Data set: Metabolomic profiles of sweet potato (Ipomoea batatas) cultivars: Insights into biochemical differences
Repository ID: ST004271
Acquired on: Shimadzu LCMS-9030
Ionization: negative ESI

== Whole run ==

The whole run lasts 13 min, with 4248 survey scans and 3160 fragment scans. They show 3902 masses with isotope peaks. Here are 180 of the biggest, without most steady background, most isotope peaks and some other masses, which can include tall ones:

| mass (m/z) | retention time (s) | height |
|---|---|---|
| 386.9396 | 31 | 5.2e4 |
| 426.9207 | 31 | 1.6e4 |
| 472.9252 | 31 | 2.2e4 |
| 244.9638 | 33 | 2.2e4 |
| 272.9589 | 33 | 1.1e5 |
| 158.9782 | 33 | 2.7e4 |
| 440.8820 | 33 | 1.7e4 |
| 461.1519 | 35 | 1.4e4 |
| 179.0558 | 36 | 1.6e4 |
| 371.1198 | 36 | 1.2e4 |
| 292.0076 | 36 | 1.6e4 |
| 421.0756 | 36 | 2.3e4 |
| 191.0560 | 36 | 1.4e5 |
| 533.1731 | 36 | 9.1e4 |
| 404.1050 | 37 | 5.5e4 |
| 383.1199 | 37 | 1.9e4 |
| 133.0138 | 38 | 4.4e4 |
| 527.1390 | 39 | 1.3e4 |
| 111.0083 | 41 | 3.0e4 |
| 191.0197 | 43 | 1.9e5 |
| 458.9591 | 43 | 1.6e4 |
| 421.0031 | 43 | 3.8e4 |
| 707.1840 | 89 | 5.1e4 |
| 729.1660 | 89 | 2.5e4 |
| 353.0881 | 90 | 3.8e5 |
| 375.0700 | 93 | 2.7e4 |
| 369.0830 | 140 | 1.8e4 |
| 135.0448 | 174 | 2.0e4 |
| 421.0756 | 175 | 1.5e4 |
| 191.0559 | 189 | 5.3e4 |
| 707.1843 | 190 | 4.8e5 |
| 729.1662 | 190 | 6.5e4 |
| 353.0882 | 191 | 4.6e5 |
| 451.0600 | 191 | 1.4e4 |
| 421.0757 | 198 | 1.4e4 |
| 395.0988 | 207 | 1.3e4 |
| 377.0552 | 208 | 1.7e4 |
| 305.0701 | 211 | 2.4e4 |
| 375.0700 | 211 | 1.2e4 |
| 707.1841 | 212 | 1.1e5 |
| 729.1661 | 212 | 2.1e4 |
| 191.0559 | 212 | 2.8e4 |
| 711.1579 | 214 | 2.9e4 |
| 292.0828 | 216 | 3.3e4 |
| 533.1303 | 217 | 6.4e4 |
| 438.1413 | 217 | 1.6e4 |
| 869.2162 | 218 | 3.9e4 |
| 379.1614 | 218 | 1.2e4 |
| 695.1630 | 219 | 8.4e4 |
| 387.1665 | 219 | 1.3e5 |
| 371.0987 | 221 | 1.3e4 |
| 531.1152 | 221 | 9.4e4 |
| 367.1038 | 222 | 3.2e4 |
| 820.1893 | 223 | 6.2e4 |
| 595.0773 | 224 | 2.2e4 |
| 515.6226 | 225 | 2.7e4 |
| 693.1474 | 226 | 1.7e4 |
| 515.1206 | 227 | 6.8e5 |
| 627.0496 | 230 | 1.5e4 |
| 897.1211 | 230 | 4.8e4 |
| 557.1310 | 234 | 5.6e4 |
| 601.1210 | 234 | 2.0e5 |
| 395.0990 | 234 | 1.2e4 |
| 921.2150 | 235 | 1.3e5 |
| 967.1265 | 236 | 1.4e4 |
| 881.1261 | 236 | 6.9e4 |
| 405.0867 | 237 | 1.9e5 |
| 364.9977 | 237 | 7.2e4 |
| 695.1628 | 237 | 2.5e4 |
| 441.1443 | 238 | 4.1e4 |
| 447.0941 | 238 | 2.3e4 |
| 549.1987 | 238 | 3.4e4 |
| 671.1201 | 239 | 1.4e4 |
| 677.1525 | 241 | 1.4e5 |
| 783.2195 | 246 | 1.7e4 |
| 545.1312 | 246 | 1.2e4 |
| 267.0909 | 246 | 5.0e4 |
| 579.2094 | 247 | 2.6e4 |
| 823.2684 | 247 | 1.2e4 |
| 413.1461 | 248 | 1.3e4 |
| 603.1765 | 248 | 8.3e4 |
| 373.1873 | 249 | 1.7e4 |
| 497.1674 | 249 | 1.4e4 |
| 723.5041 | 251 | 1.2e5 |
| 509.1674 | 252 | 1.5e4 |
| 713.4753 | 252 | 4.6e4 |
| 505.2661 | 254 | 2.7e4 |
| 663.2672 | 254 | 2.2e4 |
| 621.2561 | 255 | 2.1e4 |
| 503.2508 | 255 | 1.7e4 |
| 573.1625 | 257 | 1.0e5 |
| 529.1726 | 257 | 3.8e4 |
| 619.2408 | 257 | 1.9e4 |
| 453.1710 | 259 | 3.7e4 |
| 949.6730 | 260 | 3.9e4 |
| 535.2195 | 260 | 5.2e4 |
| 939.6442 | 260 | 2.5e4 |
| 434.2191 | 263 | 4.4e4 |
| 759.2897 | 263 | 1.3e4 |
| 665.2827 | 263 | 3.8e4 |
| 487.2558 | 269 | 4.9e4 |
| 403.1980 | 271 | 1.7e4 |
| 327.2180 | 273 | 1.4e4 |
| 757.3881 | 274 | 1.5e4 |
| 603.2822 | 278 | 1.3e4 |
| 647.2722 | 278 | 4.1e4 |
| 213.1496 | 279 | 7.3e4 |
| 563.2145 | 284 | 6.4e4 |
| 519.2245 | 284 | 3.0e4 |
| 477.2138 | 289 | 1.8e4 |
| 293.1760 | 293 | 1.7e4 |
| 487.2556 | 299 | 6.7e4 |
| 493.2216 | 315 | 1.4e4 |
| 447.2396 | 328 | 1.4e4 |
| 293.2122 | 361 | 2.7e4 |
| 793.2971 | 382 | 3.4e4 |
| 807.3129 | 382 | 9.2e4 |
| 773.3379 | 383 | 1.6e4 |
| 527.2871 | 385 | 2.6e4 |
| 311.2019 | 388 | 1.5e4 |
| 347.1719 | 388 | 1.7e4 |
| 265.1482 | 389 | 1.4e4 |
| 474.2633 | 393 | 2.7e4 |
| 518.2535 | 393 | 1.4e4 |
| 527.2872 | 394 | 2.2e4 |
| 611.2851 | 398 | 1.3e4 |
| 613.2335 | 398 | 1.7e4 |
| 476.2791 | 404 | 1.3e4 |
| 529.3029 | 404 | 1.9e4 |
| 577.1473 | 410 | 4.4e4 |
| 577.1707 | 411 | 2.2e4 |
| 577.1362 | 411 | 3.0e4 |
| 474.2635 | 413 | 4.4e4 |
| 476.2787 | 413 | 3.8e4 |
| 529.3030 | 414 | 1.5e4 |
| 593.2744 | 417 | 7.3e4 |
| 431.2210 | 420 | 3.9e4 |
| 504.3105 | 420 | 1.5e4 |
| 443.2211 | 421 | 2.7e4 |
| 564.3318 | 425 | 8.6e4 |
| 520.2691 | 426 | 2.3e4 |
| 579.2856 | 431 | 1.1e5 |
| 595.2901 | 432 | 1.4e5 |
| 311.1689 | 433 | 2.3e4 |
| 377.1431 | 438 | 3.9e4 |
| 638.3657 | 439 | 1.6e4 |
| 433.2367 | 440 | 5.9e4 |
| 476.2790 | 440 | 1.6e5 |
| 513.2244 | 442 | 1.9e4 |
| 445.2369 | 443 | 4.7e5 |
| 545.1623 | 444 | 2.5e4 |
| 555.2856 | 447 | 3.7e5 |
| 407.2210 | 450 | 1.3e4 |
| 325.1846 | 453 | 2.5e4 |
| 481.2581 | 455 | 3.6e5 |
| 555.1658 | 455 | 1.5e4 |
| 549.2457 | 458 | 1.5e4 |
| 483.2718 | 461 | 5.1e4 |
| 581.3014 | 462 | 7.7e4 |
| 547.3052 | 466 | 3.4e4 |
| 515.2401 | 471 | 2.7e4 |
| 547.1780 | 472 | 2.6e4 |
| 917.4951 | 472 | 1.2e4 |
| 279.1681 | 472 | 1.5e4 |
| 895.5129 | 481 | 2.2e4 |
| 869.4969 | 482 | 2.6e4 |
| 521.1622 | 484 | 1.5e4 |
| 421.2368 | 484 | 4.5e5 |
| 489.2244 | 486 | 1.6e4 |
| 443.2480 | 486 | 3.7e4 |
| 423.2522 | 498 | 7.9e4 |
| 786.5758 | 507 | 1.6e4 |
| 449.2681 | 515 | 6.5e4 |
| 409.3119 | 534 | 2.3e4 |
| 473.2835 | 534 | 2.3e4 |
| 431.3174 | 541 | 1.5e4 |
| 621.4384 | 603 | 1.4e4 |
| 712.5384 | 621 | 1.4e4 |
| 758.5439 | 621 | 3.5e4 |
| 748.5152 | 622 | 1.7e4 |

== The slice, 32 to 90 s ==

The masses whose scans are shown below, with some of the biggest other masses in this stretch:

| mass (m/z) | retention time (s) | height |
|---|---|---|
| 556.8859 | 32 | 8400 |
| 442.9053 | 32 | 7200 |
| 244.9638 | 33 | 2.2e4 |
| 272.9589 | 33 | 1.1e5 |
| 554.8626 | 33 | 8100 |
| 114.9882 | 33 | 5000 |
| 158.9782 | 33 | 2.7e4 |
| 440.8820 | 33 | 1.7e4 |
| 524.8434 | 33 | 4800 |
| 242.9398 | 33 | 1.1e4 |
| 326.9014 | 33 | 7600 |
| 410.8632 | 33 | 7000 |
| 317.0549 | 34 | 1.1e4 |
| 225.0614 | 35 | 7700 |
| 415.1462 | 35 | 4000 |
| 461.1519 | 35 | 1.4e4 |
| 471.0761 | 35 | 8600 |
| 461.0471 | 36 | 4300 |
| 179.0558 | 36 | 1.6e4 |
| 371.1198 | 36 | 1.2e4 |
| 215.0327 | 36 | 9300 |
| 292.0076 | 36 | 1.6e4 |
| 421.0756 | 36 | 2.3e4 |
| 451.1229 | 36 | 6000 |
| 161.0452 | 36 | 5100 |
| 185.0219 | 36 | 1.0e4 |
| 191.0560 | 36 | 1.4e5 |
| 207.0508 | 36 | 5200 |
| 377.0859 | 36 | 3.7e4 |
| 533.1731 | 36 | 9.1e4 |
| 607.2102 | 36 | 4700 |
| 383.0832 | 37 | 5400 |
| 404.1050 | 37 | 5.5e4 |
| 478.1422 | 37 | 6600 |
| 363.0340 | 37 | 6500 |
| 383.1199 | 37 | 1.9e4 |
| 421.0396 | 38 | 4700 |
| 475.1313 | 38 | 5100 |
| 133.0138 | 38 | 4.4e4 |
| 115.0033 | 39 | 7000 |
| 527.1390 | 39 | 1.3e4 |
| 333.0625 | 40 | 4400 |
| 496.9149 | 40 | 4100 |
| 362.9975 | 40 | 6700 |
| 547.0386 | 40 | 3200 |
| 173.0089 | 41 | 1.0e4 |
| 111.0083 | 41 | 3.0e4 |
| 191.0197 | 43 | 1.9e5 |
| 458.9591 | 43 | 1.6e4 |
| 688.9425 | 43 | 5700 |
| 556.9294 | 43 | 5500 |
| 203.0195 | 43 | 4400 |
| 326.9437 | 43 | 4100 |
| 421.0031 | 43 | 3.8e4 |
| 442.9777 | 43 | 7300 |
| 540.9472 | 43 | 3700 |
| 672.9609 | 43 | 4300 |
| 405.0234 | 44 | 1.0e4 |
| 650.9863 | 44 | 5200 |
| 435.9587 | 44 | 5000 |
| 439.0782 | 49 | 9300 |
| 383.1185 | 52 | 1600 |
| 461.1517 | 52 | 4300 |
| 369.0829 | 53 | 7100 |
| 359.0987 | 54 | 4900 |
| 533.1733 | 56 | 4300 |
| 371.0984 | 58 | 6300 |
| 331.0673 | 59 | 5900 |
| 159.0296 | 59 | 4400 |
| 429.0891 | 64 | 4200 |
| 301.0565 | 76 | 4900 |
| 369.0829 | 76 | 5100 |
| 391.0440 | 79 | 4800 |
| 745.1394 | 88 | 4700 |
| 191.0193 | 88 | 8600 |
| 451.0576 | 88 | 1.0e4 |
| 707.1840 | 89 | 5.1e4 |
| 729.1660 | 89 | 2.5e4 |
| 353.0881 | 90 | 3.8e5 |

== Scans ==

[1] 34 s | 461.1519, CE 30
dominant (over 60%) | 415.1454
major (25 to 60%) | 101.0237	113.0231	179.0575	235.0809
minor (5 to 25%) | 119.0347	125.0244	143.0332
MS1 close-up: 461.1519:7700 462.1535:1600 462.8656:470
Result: The ion is C16H29O15-. Estimated probability 1.00. Class: Glycerolipids.
Peak assignments: 101.0237 C4H5O3-; 119.0347 C4H7O4-; 125.0244 C6H5O3-; 235.0809 C9H15O7-; 415.1454 C15H27O13- (CH2O2 lost)

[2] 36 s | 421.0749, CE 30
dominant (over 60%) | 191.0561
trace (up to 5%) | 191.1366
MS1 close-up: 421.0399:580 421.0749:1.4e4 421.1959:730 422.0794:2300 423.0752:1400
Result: Tentative composition C17H18NaO11-. Another ion of the same compound would help confirm this. Estimated probability 0.67.
Peak assignments: 191.0561 C7H11O6-

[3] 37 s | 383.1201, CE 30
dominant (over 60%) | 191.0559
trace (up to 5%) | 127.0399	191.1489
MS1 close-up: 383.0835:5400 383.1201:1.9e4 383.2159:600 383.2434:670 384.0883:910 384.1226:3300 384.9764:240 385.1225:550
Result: The ion is C14H23O12-. Estimated probability 0.99.
Peak assignments: 191.0559 C7H11O6-

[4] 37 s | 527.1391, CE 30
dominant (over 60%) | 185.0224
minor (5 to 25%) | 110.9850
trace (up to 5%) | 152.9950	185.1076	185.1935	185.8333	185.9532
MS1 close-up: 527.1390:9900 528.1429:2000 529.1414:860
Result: Ranked ion formulas (unconfirmed): C17H28N4O13P- 0.10. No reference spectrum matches.

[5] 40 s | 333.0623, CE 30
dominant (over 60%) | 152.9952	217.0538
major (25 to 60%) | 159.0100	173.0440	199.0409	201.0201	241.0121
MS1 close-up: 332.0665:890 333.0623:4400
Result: Tentative composition C16H13O8-. A better scan would help confirm this.

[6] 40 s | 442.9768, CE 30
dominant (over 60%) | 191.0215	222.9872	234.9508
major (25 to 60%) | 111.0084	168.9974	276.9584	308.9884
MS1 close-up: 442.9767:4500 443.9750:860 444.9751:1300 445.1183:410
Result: Reads as inorganic or metal-containing ion. A better scan would help confirm this. Estimated probability 0.77.

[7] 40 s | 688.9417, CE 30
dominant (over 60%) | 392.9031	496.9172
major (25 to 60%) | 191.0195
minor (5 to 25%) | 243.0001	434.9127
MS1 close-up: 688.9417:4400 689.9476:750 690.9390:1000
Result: Reads as inorganic or metal-containing ion. Estimated probability 0.80.

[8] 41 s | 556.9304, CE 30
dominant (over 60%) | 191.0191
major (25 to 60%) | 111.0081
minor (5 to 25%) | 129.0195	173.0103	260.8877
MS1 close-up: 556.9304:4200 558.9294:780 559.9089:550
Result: Small ions: 129.0195 C5H5O4-, 111.0081 C5H3O3-. No confident formula. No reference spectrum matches.

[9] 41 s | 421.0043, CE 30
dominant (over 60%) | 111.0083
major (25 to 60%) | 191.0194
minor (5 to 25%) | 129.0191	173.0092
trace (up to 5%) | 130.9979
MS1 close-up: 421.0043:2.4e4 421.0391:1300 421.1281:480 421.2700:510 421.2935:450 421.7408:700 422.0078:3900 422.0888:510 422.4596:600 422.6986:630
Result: Small ions: 173.0092 C6H5O6-, 111.0083 C5H3O3-. Ranked ion formulas (unconfirmed): C11H10N4O12P- 0.43; C10H14O16P- 0.33. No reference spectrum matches.

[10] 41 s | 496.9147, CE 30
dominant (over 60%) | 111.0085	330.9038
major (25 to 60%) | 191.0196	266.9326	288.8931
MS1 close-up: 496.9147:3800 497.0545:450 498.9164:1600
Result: Reads as inorganic or metal-containing ion. A better scan would help confirm this. Estimated probability 0.78.

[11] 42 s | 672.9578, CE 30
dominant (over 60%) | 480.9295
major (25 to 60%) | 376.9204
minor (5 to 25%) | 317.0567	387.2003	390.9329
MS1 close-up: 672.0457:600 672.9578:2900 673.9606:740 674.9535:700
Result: Reads as inorganic or metal-containing ion. Estimated probability 0.80.

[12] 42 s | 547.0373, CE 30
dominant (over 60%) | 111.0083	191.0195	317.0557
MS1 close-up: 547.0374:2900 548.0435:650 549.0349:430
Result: Tentative composition C15H21N2O16P2-. Another ion of the same compound would help confirm this. Estimated probability 0.75.
Peak assignments: 111.0083 C5H3O3-; 191.0195 C6H7O7-

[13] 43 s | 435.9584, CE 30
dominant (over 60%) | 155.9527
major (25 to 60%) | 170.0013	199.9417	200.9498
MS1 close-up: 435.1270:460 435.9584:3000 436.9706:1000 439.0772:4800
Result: Reads as inorganic or metal-containing ion. Estimated probability 0.80.

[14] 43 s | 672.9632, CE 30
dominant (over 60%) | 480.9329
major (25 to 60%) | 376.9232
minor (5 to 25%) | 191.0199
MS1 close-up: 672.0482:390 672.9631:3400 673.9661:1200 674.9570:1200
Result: Reads as inorganic or metal-containing ion. Estimated probability 0.80.

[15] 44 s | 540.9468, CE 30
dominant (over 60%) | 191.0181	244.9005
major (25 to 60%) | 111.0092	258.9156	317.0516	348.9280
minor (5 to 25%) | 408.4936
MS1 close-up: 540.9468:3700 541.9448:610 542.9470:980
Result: Reads as inorganic or metal-containing ion. A better scan would help confirm this. Estimated probability 0.78.

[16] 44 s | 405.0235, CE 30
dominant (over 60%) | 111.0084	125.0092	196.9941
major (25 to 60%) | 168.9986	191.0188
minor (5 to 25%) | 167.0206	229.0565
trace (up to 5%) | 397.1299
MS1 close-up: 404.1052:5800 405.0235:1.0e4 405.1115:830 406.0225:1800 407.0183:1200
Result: Small ions: 111.0084 C5H3O3-. Ranked ion formulas (unconfirmed): C15H14ClO11- 0.39. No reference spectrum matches.

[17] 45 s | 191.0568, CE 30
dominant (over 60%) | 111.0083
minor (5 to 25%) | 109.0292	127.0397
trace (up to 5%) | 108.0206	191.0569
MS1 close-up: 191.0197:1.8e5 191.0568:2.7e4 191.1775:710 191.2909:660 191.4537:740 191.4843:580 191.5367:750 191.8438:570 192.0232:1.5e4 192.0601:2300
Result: Tentatively Quinic acid, O=C(O)C1(O)CC(O)C(O)C(O)C1 (C7H12O6, [M-H]-). Estimated probability 0.56. The spectrum may be mixed.
Peak assignments: 109.0292 C6H5O2-; 111.0083 C5H3O3-; 127.0397 C6H7O3- (CH2O2 + H2O lost); 191.0569 precursor
Candidates for C7H12O6 [M-H]-, with the chance of each: 0.56 Quinic acid, O=C(O)C1(O)CC(O)C(O)C(O)C1; 0.44 something else

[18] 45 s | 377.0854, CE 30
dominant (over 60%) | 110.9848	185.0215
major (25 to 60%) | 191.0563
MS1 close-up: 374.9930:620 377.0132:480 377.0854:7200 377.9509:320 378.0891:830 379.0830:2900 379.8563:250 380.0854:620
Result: Tentative composition C11H22O12P-. A better scan would help confirm this. Estimated probability 0.70.
Peak assignments: 110.9848 CH4O4P-; 185.0215 C4H10O6P-; 191.0563 C7H11O6-

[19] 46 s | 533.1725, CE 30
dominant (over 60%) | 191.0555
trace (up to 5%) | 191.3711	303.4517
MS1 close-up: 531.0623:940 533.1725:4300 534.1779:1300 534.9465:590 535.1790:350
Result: Tentative composition C19H33O17-. A better scan would help confirm this. Estimated probability 0.72.
Peak assignments: 191.0555 C7H11O6-

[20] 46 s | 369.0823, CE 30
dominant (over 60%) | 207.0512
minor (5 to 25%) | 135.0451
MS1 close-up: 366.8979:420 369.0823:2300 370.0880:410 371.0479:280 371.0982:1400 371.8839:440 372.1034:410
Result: C16H17O10-; most likely C16H18O10 as [M-H]-. No structure assigned. Estimated probability 0.83.
Peak assignments: 135.0451 C8H7O2-; 207.0512 C7H11O7-
Candidates for C16H18O10 [M-H]-, with the chance of each: 0.21 O=C(C=Cc1ccc(O)c(O)c1)OC1CC(O)(C(=O)O)C(O)C(O)C1O; 0.09 O=C(C=Cc1ccc(O)c(O)c1)OC1C(O)C(O)CC(O)(C(=O)O)C1O (in silico); 0.70 something else

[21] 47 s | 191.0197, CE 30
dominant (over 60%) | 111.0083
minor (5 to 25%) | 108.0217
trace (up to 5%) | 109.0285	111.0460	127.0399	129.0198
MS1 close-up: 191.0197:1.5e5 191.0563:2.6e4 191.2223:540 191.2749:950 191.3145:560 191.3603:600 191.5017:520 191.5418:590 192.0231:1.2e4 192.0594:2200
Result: The ion is C6H7O7-. Estimated probability 0.99.
Peak assignments: 111.0083 C5H3O3- (CH4O4 lost)

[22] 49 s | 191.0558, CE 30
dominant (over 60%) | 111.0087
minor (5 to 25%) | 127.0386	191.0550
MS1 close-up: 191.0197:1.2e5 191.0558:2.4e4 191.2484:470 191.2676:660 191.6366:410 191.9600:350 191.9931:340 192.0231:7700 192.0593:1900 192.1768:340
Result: Tentatively Quinic acid, O=C(O)C1(O)CC(O)C(O)C(O)C1 (C7H12O6, [M-H]-). Estimated probability 0.56. The spectrum may be mixed.
Peak assignments: 111.0087 C5H3O3-; 191.0550 precursor
Candidates for C7H12O6 [M-H]-, with the chance of each: 0.56 Quinic acid, O=C(O)C1(O)CC(O)C(O)C(O)C1; 0.44 something else

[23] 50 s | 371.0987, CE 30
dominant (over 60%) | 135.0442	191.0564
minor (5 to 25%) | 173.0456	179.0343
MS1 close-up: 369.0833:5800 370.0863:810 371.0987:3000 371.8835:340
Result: C16H19O10-; most likely C16H20O10 as [M-H]-. No structure assigned. Estimated probability 0.93. Class: Organooxygen compounds.
Peak assignments: 135.0442 C8H7O2-; 173.0456 C7H9O5-; 179.0343 C9H7O4-; 191.0564 C7H11O6-
Candidates for C16H20O10 [M-H]-, with the chance of each: 0.25 O=C(CC(O)c1ccc(O)c(O)c1)OC1CC(O)(C(=O)O)CC(O)C1O; 0.03 O=C(O)C(Cc1ccc(O)c(O)c1)OC1CC(O)(C(=O)O)CC(O)C1O; 0.72 something else

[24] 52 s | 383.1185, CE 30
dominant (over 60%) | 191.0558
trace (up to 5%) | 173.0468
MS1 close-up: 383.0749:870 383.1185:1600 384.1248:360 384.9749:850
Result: Tentative composition C14H23O12-. Another ion of the same compound would help confirm this. Estimated probability 0.62.
Peak assignments: 191.0558 C7H11O6-

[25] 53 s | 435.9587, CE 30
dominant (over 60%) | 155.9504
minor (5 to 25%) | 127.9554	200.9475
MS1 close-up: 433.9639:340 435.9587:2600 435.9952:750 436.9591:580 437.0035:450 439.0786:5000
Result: Reads as inorganic or metal-containing ion. A better scan would help confirm this. Estimated probability 0.78.

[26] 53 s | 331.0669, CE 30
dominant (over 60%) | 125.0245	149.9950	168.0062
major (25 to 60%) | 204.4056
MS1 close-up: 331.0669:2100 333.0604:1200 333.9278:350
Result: C13H15O10-; most likely C13H16O10 as [M-H]-. No structure assigned. Estimated probability 0.96.
Peak assignments: 125.0245 C6H5O3-; 168.0062 C7H4O5-•

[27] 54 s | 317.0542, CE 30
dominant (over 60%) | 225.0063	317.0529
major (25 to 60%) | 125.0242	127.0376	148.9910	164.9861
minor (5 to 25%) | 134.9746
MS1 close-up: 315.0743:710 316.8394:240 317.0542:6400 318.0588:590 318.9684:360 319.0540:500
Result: Tentative composition C9H17O10S-. Estimated probability 0.73.
Peak assignments: 125.0242 C6H5O3-; 134.9746 C3H3O4S-; 148.9910 C4H5O4S-; 164.9861 C4H5O5S-; 225.0063 C6H9O7S- (C3H8O3 lost); 317.0529 precursor
Candidates for C9H18O10S [M-H]-, with the chance of each: 0.35 O=S(=O)(O)CC1OC(OCC(O)CO)C(O)C(O)C1O; 0.25 O=S(=O)(O)CC1OC(OC(CO)CO)C(O)C(O)C1O; 0.40 something else

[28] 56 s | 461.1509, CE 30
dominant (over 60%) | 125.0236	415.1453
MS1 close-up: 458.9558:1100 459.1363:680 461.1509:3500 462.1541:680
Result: Tentative composition C16H29O15-. A better scan would help confirm this. Estimated probability 0.86.
Peak assignments: 125.0236 C6H5O3-; 415.1453 C15H27O13- (CH2O2 lost)

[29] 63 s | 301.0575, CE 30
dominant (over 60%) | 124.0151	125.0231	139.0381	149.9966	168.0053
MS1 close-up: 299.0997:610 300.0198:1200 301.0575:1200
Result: The ion is C12H13O9-. A better scan would help confirm this.

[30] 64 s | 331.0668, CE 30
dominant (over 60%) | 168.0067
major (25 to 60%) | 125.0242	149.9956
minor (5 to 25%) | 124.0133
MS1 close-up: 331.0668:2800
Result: C13H15O10-; most likely C13H16O10 as [M-H]-. No structure assigned. Estimated probability 0.96.
Peak assignments: 125.0242 C6H5O3-; 168.0067 C7H4O5-•

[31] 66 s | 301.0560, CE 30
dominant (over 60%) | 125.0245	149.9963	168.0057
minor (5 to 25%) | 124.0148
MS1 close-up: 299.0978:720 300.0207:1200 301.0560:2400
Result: C12H13O9-; most likely C12H14O9 as [M-H]-. No structure assigned. Estimated probability 0.99.
Peak assignments: 125.0245 C6H5O3-; 168.0057 C7H4O5-•

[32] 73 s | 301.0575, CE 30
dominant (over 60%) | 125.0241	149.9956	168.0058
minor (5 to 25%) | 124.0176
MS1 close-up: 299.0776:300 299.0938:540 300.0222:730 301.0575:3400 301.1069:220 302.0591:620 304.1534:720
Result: C12H13O9-; most likely C12H14O9 as [M-H]-. No structure assigned. Estimated probability 0.99.
Peak assignments: 125.0241 C6H5O3-; 168.0058 C7H4O5-•

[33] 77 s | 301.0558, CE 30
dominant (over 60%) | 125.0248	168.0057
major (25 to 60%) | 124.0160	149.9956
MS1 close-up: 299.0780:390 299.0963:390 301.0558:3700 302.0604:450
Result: C12H13O9-; most likely C12H14O9 as [M-H]-. No structure assigned. Estimated probability 0.99.
Peak assignments: 124.0160 C6H4O3-•; 125.0248 C6H5O3-; 168.0057 C7H4O5-•

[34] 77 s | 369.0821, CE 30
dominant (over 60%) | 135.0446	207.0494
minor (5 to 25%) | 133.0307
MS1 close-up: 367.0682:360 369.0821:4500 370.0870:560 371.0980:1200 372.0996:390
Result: The ion is C16H17O10-. A better scan would help confirm this.

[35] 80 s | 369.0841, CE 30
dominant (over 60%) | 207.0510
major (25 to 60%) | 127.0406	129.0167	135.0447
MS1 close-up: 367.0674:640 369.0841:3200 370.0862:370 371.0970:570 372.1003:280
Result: C16H17O10-; most likely C16H18O10 as [M-H]-. No structure assigned. Estimated probability 0.99.
Peak assignments: 127.0406 C6H7O3-; 135.0447 C8H7O2-; 207.0510 C7H11O7-
Candidates for C16H18O10 [M-H]-, with the chance of each: 0.19 O=C(C=Cc1ccc(O)c(O)c1)OC1CC(O)(C(=O)O)C(O)C(O)C1O; 0.04 O=C(C=Cc1ccc(O)c(O)c1)OC1C(O)C(O)CC(O)(C(=O)O)C1O (in silico); 0.77 something else

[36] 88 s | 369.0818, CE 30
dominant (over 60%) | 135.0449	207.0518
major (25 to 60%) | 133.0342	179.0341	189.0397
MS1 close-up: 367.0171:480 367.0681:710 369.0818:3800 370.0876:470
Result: Tentative composition C16H17O10-. Estimated probability 0.83.
Peak assignments: 135.0449 C8H7O2-; 179.0341 C9H7O4-; 189.0397 C7H9O6-

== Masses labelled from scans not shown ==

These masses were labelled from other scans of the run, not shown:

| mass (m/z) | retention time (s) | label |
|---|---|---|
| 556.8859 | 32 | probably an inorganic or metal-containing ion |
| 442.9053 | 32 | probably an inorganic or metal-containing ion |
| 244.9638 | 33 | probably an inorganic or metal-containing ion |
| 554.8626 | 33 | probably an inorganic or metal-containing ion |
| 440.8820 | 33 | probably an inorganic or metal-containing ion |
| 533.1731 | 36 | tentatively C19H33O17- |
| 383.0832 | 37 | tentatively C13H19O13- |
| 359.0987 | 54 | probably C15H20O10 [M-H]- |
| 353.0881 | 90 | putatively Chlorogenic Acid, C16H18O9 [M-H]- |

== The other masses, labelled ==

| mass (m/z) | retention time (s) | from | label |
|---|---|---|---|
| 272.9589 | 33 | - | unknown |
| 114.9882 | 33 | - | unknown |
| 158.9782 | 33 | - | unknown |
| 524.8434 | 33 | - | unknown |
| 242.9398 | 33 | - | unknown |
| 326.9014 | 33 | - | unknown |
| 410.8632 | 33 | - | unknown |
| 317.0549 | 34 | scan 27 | tentatively C9H17O10S- |
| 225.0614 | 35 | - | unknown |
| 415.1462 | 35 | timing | probably [M-H]- of the molecule that gives 461.1519 (C15H28O13) |
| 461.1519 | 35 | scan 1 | C16H29O15-, which with 415.1462 and 451.1229 fits [M+HCOO]- of C15H28O13 |
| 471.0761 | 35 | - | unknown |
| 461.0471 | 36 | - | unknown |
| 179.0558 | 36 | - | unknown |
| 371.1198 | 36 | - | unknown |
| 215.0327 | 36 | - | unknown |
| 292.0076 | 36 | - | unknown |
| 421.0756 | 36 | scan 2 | tentatively C17H18NaO11- |
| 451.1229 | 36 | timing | probably [M+Cl]- of the molecule that gives 461.1519 (C15H28O13) |
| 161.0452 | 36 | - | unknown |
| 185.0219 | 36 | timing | probably an in-source fragment of the molecule that gives 377.0859 (tentatively C11H22O12P-) |
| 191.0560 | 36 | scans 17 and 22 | tentatively Quinic acid, C7H12O6 [M-H]- (the spectrum may be mixed) |
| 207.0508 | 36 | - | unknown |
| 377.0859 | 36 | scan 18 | tentatively C11H22O12P- |
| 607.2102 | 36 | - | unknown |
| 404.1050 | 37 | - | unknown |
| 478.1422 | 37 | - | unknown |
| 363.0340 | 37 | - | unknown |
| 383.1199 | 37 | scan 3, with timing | probably [2M-H]- of the molecule that gives 191.0560 (tentatively Quinic acid) |
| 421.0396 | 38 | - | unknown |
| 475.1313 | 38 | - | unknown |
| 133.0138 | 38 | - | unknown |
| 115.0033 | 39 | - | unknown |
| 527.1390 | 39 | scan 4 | unknown |
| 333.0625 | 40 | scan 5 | tentatively C16H13O8- |
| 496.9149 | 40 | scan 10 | probably an inorganic or metal-containing ion |
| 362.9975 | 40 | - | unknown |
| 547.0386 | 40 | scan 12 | tentatively C15H21N2O16P2- |
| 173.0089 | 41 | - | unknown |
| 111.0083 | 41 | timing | probably an in-source fragment of the molecule that gives 191.0197 (C6H7O7-) |
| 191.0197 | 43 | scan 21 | C6H7O7- |
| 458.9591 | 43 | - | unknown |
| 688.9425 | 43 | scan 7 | probably an inorganic or metal-containing ion |
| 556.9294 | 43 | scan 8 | unknown |
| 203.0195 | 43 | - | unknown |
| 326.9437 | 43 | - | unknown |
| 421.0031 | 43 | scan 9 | unknown |
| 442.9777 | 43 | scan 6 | probably an inorganic or metal-containing ion |
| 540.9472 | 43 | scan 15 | probably an inorganic or metal-containing ion |
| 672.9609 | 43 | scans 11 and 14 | probably an inorganic or metal-containing ion |
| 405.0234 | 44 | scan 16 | unknown |
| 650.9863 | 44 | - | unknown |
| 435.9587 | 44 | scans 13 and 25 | probably an inorganic or metal-containing ion |
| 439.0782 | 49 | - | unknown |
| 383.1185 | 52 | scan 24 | tentatively C14H23O12- |
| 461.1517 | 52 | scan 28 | tentatively C16H29O15- |
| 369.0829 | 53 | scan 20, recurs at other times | probably C16H18O10 [M-H]- (perhaps background, or a peak's tail) |
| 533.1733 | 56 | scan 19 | tentatively C19H33O17- |
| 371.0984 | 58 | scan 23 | probably C16H20O10 [M-H]- |
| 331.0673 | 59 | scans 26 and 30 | probably C13H16O10 [M-H]- |
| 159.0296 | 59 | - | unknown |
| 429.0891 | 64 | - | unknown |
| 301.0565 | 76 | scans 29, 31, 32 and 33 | probably C12H14O9 [M-H]- |
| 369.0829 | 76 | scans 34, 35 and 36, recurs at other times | probably C16H18O10 [M-H]- (perhaps background, or a peak's tail) |
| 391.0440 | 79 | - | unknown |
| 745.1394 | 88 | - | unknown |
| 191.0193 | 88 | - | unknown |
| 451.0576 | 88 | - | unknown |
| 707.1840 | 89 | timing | probably [2M-H]- of the molecule that gives 353.0881 (putatively Chlorogenic Acid) |
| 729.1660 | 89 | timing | probably [2M+Na-2H]- of the molecule that gives 353.0881 (putatively Chlorogenic Acid) |

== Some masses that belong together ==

- At 35 s, 3 masses probably come from one molecule, C15H28O13: 461.1519 [M+HCOO]-, 415.1462 [M-H]- and 451.1229 [M+Cl]-.
- At 36 s, 2 masses probably come from one molecule, tentatively Quinic acid (C7H12O6): 191.0560 [M-H]- and 383.1199 [2M-H]-.
- At 90 s, 3 masses probably come from one molecule, putatively Chlorogenic Acid (C16H18O9): 353.0881 [M-H]-, 707.1840 [2M-H]- and 729.1660 [2M+Na-2H]-.